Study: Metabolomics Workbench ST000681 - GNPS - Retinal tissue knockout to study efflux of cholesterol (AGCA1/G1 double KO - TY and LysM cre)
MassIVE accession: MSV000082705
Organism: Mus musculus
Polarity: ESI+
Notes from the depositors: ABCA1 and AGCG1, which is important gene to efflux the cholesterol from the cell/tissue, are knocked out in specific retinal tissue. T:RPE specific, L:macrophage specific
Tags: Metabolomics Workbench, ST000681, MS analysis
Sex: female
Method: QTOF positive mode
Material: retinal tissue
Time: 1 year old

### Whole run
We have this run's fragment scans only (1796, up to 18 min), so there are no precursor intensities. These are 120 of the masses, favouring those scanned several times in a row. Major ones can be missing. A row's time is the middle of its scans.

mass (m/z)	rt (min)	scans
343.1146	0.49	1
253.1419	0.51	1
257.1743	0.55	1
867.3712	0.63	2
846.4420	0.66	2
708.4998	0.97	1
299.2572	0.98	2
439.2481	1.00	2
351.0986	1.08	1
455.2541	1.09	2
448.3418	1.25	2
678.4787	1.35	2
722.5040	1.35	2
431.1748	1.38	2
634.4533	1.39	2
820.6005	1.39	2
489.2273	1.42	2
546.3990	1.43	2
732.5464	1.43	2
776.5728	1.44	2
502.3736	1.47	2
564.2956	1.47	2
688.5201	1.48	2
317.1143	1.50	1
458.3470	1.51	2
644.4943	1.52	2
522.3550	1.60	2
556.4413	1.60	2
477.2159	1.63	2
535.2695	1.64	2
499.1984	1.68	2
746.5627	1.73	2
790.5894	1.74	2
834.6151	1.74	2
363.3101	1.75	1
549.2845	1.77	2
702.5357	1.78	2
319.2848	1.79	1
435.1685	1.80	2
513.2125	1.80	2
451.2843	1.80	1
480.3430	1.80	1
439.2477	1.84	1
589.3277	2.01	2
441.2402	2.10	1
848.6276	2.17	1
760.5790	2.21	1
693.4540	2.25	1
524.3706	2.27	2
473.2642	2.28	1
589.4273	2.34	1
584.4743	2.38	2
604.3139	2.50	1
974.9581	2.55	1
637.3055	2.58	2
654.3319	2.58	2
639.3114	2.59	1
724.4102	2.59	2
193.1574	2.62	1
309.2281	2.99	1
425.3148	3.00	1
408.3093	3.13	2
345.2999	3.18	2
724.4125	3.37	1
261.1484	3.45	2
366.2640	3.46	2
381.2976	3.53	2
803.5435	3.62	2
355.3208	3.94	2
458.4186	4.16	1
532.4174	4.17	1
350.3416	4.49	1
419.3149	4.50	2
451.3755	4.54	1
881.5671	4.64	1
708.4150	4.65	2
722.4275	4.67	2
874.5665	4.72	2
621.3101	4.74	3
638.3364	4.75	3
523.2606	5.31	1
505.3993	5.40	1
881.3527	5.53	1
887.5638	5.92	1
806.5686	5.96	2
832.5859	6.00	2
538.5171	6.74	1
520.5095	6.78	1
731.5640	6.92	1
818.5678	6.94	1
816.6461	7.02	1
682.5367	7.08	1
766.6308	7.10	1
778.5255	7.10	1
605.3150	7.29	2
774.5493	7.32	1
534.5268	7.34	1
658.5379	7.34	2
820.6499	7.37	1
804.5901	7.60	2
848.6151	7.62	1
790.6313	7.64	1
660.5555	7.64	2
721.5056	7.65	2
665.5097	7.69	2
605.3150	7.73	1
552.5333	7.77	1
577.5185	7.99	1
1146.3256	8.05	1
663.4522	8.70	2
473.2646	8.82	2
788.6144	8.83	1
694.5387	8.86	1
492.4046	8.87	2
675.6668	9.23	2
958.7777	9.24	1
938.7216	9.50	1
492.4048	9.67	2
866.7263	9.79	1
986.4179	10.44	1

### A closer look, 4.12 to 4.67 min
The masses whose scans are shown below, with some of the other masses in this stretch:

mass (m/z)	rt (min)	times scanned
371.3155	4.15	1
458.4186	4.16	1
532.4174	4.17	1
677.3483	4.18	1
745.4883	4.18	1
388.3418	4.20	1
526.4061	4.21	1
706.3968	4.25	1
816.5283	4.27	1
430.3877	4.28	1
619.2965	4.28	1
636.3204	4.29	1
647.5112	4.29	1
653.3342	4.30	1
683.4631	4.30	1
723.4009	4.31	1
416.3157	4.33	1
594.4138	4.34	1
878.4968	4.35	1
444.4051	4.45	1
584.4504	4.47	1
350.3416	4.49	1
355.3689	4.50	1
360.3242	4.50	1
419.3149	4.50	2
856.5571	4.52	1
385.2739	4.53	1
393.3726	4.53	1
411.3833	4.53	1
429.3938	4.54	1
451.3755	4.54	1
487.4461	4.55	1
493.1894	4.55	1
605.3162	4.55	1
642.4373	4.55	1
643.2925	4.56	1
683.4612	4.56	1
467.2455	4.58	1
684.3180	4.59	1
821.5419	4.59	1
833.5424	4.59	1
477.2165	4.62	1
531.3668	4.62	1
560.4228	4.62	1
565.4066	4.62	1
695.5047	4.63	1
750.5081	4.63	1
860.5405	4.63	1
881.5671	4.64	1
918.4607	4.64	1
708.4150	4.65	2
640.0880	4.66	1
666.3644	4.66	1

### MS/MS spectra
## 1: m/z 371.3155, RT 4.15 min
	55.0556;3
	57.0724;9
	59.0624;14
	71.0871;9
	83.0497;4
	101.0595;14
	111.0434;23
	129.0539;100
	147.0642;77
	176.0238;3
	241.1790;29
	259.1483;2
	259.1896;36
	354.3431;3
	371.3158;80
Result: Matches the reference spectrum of Di(2-ethylhexyl) adipate. Formula C22H42O4, ion [M+H]+, structure O=C(CCCCC(=O)OCC(CC)CCCC)OCC(CC)CCCC. Stereochemistry is not determined.
Peaks: 371.3158 precursor; 259.1896 C14H27O4+ from *OC(=O)CCCCC(=O)OCC(CC)CCCC; 241.1790 C14H25O3+ from *C(=O)CCCCC(=O)OCC(CC)CCCC; 147.0642 C6H11O4+; 129.0539 C6H9O3+; 111.0434 C6H7O2+; 101.0595 C5H9O2+

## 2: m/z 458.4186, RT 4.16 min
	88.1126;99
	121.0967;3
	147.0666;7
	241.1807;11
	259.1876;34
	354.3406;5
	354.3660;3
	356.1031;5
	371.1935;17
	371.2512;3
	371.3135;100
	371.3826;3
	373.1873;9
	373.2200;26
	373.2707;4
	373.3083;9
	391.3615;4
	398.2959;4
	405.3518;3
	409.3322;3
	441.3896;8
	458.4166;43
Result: Ion formula probably C27H56NO4+. This scan alone may not settle the call. (p = 0.78).
Peaks: 458.4166 precursor; 371.3135 C22H43O4+ loss of C5H13N; 241.1807 C14H25O3+

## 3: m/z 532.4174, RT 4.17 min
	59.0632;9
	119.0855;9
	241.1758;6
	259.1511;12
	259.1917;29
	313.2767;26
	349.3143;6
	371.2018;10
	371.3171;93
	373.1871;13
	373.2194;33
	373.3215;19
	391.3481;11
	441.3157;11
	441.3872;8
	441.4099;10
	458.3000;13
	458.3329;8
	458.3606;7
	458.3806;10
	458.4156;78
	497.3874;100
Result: Precursor loses C2H2O3 to 458.4156. By mass alone: 119.0855 C9H11+. No formula scored well. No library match.

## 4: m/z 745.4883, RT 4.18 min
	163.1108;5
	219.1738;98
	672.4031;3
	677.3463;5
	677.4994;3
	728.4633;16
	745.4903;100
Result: [M+NH4]+ of C44H61N3O6; best candidate, uncertain: CC(C)(C)c1cc(Cn2c(=O)n(Cc3cc(C(C)(C)C)c(O)c(C(C)(C)C)c3)c(=O)n(Cc3cc(C(C)(C)C)c(O)c(C(C)(C)C)c3)c2=O)ccc1O. (p = 0.67). Likely class: Benzene and substituted derivatives.
Ranked candidates for C44H61N3O6 [M+NH4]+: CC(C)(C)c1cc(Cn2c(=O)n(Cc3cc(C(C)(C)C)c(O)c(C(C)(C)C)c3)c(=O)n(Cc3cc(C(C)(C)C)c(O)c(C(C)(C)C)c3)c2=O)ccc1O 67%; other 33%
Peaks: 745.4903 precursor; 728.4633 C44H62N3O6+ loss of NH3; 219.1738 C15H23O+; 163.1108 C11H15O+

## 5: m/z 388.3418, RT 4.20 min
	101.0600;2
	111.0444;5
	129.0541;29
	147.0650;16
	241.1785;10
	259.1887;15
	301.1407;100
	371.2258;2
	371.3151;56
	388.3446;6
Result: Elutes with scan 1, and together they fit one molecule, C22H42O4, as [M+H]+ there and [M+NH4]+ here. The ion is then C22H46NO4+.
Ranked candidates for C22H42O4 [M+NH4]+: Di(2-ethylhexyl) adipate, CCCCC(CC)COC(=O)CCCCC(=O)OCC(CC)CCCC 47%; Dioctyl adipate, CCCCCCCCOC(=O)CCCCC(=O)OCCCCCCCC 25%; other 28%
Peaks: 388.3446 precursor; 371.3151 C22H43O4+ loss of NH3; 259.1887 C14H27O4+; 147.0650 C6H11O4+; 129.0541 C6H9O3+; 111.0444 C6H7O2+

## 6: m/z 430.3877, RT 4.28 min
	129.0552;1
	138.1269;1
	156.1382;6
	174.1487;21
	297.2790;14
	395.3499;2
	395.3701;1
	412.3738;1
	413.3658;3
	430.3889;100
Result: The ion is C25H52NO4+. (p = 1.00). Likely class: Fatty Acyls.
Peaks: 430.3889 precursor; 395.3499 C25H47O3+ loss of H2O + NH3; 297.2790 C19H37O2+; 174.1487 C9H20NO2+; 156.1382 C9H18NO+

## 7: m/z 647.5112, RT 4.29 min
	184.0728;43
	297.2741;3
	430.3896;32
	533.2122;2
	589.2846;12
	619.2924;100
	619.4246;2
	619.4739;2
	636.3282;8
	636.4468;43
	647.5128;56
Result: Ion formula probably C35H72N2O6P+. Much of the strong signal is not assigned to this ion.

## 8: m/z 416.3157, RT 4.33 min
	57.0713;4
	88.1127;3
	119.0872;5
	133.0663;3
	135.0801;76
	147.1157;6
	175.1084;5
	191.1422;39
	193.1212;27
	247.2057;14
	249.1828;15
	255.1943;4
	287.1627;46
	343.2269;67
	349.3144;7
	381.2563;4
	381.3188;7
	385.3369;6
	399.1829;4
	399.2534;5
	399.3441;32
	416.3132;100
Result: The ion is C26H42NO3+. (p = 0.93).
Ranked candidates for C26H38O3 [M+NH4]+: CC(C)(C)c1ccc(OCCCOCCCOc2ccc(C(C)(C)C)cc2)cc1 (in silico) 11%; other 89%
Peaks: 416.3132 precursor; 343.2269 C22H31O3+ loss of C4H11N; 287.1627 C18H23O3+; 255.1943 C15H27O3+; 247.2057 C17H27O+; 193.1212 C12H17O2+; 191.1422 C13H19O+; 147.1157 C11H15+; 135.0801 C9H11O+

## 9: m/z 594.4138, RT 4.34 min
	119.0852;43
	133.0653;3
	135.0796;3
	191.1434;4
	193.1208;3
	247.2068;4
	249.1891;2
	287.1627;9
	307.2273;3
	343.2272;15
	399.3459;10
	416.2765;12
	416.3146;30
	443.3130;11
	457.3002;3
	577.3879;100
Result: Ion formula probably C37H56NO5+. (p = 0.51).
Peaks: 577.3879 C37H53O5+ loss of NH3; 443.3130 C28H43O4+; 416.3146 C26H42NO3+; 399.3459 C24H47O4+; 343.2272 C22H31O3+; 287.1627 C18H23O3+; 191.1434 C13H19O+; 119.0852 C9H11+

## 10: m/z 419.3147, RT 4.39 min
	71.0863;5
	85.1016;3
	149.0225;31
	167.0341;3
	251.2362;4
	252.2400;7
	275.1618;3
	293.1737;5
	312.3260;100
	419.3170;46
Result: The ion is C26H43O4+. This scan alone may not settle the call. Much of the strong signal is not assigned to this ion.

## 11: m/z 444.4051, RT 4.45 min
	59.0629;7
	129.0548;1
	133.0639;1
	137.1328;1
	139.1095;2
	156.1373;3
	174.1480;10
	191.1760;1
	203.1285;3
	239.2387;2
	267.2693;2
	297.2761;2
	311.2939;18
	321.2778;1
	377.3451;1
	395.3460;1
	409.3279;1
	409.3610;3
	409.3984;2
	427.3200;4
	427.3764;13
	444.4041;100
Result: Ion formula probably C26H54NO4+. (p = 0.78).
Peaks: 444.4041 precursor; 427.3764 C26H51O4+ loss of NH3; 311.2939 C20H39O2+; 267.2693 C18H35O+; 203.1285 C10H19O4+; 174.1480 C9H20NO2+; 156.1373 C9H18NO+; 137.1328 C10H17+; 133.0639 C9H9O+; 129.0548 C6H9O3+

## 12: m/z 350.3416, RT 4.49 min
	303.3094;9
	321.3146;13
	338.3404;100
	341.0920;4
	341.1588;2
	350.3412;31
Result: Ranked ion formulas (unconfirmed): C23H44NO+, score 0.63. Top candidate: [M+H]+ of C23H43NO. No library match.

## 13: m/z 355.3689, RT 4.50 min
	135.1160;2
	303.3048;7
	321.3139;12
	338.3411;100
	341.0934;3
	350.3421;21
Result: Ion formula probably C22H47N2O+. Another ion of the same compound would help confirm this. (p = 0.83).
Peaks: 338.3411 C22H44NO+ loss of NH3

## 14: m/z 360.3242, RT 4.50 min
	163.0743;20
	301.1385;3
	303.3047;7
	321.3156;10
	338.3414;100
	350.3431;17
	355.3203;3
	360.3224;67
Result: The ion is C22H43NNaO+. Another ion of the same compound would help confirm this. Much of the strong signal is not assigned to this ion.

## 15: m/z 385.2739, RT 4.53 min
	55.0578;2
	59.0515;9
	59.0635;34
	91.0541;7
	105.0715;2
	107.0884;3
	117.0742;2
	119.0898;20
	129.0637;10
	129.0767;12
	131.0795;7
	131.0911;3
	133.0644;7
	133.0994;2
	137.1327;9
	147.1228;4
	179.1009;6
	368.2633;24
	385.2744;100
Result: By mass alone: 137.1327 C10H17+, 91.0541 C7H7+. Possible markers: 91.0541 (benzyl or tropylium). No formula scored well. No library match.

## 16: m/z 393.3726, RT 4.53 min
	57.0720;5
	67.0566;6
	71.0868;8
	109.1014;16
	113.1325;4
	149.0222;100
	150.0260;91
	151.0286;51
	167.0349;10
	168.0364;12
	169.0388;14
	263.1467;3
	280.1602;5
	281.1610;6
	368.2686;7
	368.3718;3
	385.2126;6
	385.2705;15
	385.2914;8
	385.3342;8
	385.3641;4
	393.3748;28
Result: Ion formula probably C26H49O2+. Another ion of the same compound would help confirm this. Much of the strong signal is not assigned to this ion.

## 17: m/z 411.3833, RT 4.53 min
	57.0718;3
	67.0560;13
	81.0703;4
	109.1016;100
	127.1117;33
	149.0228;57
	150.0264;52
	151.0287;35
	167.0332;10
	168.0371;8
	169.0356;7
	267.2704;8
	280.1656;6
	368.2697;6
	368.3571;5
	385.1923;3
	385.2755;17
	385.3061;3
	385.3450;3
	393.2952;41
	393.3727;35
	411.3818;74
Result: The ion is C26H51O3+.

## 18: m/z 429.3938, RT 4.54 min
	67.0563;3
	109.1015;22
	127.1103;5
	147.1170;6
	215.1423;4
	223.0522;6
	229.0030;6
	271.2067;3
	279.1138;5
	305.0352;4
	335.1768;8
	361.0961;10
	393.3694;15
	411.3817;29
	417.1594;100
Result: Ion formula probably C26H53O4+. Much of the strong signal is not assigned to this ion.

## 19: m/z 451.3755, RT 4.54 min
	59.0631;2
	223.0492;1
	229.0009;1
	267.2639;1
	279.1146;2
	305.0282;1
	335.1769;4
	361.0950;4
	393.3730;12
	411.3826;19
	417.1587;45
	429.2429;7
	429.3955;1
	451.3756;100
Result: The ion is C26H52NaO4+. Another ion of the same compound would help confirm this.

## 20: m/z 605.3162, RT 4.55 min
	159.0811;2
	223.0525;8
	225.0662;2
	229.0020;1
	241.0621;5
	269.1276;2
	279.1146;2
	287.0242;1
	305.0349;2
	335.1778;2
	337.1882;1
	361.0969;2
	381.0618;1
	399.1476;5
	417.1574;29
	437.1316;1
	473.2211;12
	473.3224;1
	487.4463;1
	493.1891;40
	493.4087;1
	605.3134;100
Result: C33H51O6P2+; most likely C33H50O6P2 as [M+H]+. No structure assigned. (p = 0.72).
Peaks: 605.3134 precursor; 493.1891 C25H35O6P2+; 417.1574 C19H31O6P2+; 399.1476 C19H29O5P2+; 361.0969 C15H23O6P2+; 335.1778 C19H28O3P+; 279.1146 C15H20O3P+; 225.0662 C11H14O3P+; 223.0525 C11H12O3P+

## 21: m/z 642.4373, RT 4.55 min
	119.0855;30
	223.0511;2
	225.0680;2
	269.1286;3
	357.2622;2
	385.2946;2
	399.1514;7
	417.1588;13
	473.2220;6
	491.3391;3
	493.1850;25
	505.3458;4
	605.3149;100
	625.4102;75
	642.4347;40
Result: Precursor loses NH3 to 625.4102. By mass alone: 119.0855 C9H11+. No formula scored well. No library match.

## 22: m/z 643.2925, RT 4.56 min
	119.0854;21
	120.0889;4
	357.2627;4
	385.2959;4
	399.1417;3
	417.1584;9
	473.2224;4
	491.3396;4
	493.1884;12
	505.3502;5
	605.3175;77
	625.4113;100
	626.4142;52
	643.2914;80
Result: Ion formula probably C33H50NaO7P2+. This scan alone may not settle the call. Much of the strong signal is not assigned to this ion.

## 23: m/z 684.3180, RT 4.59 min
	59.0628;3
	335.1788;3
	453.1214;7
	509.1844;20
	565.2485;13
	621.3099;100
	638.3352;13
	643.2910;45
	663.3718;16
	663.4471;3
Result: Ion formula probably C35H53NNaO7P2+. Another ion of the same compound would help confirm this. (p = 0.62)

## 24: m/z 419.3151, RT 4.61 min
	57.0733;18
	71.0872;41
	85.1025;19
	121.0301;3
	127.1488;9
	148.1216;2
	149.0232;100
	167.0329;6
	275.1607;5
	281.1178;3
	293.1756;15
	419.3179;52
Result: Bis(3,5,5-trimethylhexyl) phthalate, C26H42O4, [M+H]+, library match (level 2). SMILES CC(CCOC(=O)c1ccccc1C(=O)OCCC(C)CC(C)(C)C)CC(C)(C)C The spectrum does not separate it from Diisononyl phthalate (CC(C)CCCCCCOC(=O)c1ccccc1C(=O)OCCCCCCC(C)C).
Peaks: 419.3179 precursor; 293.1756 C17H25O4+; 167.0329 C8H7O4+; 149.0232 C8H5O3+; 127.1488 C9H19+

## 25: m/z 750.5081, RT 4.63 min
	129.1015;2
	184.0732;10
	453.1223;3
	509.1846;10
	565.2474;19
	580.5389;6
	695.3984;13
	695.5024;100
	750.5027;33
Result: C42H73NO8P+; most likely C42H72NO8P as [M+H]+. No structure assigned. (p = 0.78).
Peaks: 750.5027 precursor; 695.5024 C40H72O7P+ loss of C2HNO; 184.0732 C5H15NO4P+

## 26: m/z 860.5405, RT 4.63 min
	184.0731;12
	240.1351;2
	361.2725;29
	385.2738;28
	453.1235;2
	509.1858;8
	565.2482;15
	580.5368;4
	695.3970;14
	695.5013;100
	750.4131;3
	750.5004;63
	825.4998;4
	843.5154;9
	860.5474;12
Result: Ion formula probably C48H79NO10P+. (p = 0.65).
Peaks: 860.5474 precursor; 843.5154 C48H76O10P+ loss of NH3; 750.5004 C46H71O6P+•; 385.2738 C25H37O3+; 361.2725 C23H37O3+; 184.0731 C5H15NO4P+

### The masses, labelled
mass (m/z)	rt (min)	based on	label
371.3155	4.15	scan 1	putatively Di(2-ethylhexyl) adipate, C22H42O4 [M+H]+, usually a lab contaminant
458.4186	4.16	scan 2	tentatively C27H56NO4+
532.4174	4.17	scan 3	unlabelled
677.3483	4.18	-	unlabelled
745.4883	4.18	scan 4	tentatively CC(C)(C)c1cc(Cn2c(=O)n(Cc3cc(C(C)(C)C)c(O)c(C(C)(C)C)c3)c(=O)n(Cc3cc(C(C)(C)C)c(O)c(C(C)(C)C)c3)c2=O)ccc1O, C44H61N3O6 [M+NH4]+, usually a lab contaminant
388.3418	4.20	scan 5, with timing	probably [M+NH4]+ of the molecule that gives 371.3155 (putatively Di(2-ethylhexyl) adipate), usually a lab contaminant
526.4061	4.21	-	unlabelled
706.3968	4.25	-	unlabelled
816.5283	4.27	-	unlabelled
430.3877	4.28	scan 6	C25H52NO4+
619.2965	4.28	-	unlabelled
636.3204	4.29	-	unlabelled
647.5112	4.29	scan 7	tentatively C35H72N2O6P+ (the spectrum may be mixed)
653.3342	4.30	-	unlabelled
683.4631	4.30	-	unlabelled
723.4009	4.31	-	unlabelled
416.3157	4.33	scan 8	C26H42NO3+
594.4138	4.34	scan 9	tentatively C37H56NO5+
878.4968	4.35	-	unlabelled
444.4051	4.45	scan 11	tentatively C26H54NO4+
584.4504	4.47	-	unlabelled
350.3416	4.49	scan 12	unlabelled
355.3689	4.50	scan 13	tentatively C22H47N2O+
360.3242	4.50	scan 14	probably C22H43NNaO+ (the spectrum may be mixed)
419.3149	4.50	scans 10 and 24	putatively Bis(3,5,5-trimethylhexyl) phthalate or an isomer, C26H42O4 [M+H]+, usually a lab contaminant
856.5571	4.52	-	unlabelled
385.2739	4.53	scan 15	unlabelled
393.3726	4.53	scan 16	tentatively C26H49O2+ (the spectrum may be mixed)
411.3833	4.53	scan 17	probably C26H51O3+
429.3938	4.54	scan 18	tentatively C26H53O4+ (the spectrum may be mixed)
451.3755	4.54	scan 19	probably C26H52NaO4+
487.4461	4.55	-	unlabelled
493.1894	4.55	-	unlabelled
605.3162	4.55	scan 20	probably C33H50O6P2 [M+H]+
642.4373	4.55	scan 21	unlabelled
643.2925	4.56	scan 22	tentatively C33H50NaO7P2+ (the spectrum may be mixed)
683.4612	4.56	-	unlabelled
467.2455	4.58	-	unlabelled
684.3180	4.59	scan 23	tentatively C35H53NNaO7P2+
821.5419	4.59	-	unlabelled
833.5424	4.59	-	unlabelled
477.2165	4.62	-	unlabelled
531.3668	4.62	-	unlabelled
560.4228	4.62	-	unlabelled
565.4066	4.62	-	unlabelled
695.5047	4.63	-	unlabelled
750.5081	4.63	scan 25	probably C42H72NO8P [M+H]+
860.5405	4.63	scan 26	tentatively C48H79NO10P+
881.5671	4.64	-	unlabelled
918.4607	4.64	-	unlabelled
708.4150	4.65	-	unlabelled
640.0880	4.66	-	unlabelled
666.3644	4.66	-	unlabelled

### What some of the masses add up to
- At 4.15 min, 2 masses probably come from one molecule, putatively Di(2-ethylhexyl) adipate (C22H42O4), usually a lab contaminant: 371.3155 [M+H]+ and 388.3418 [M+NH4]+.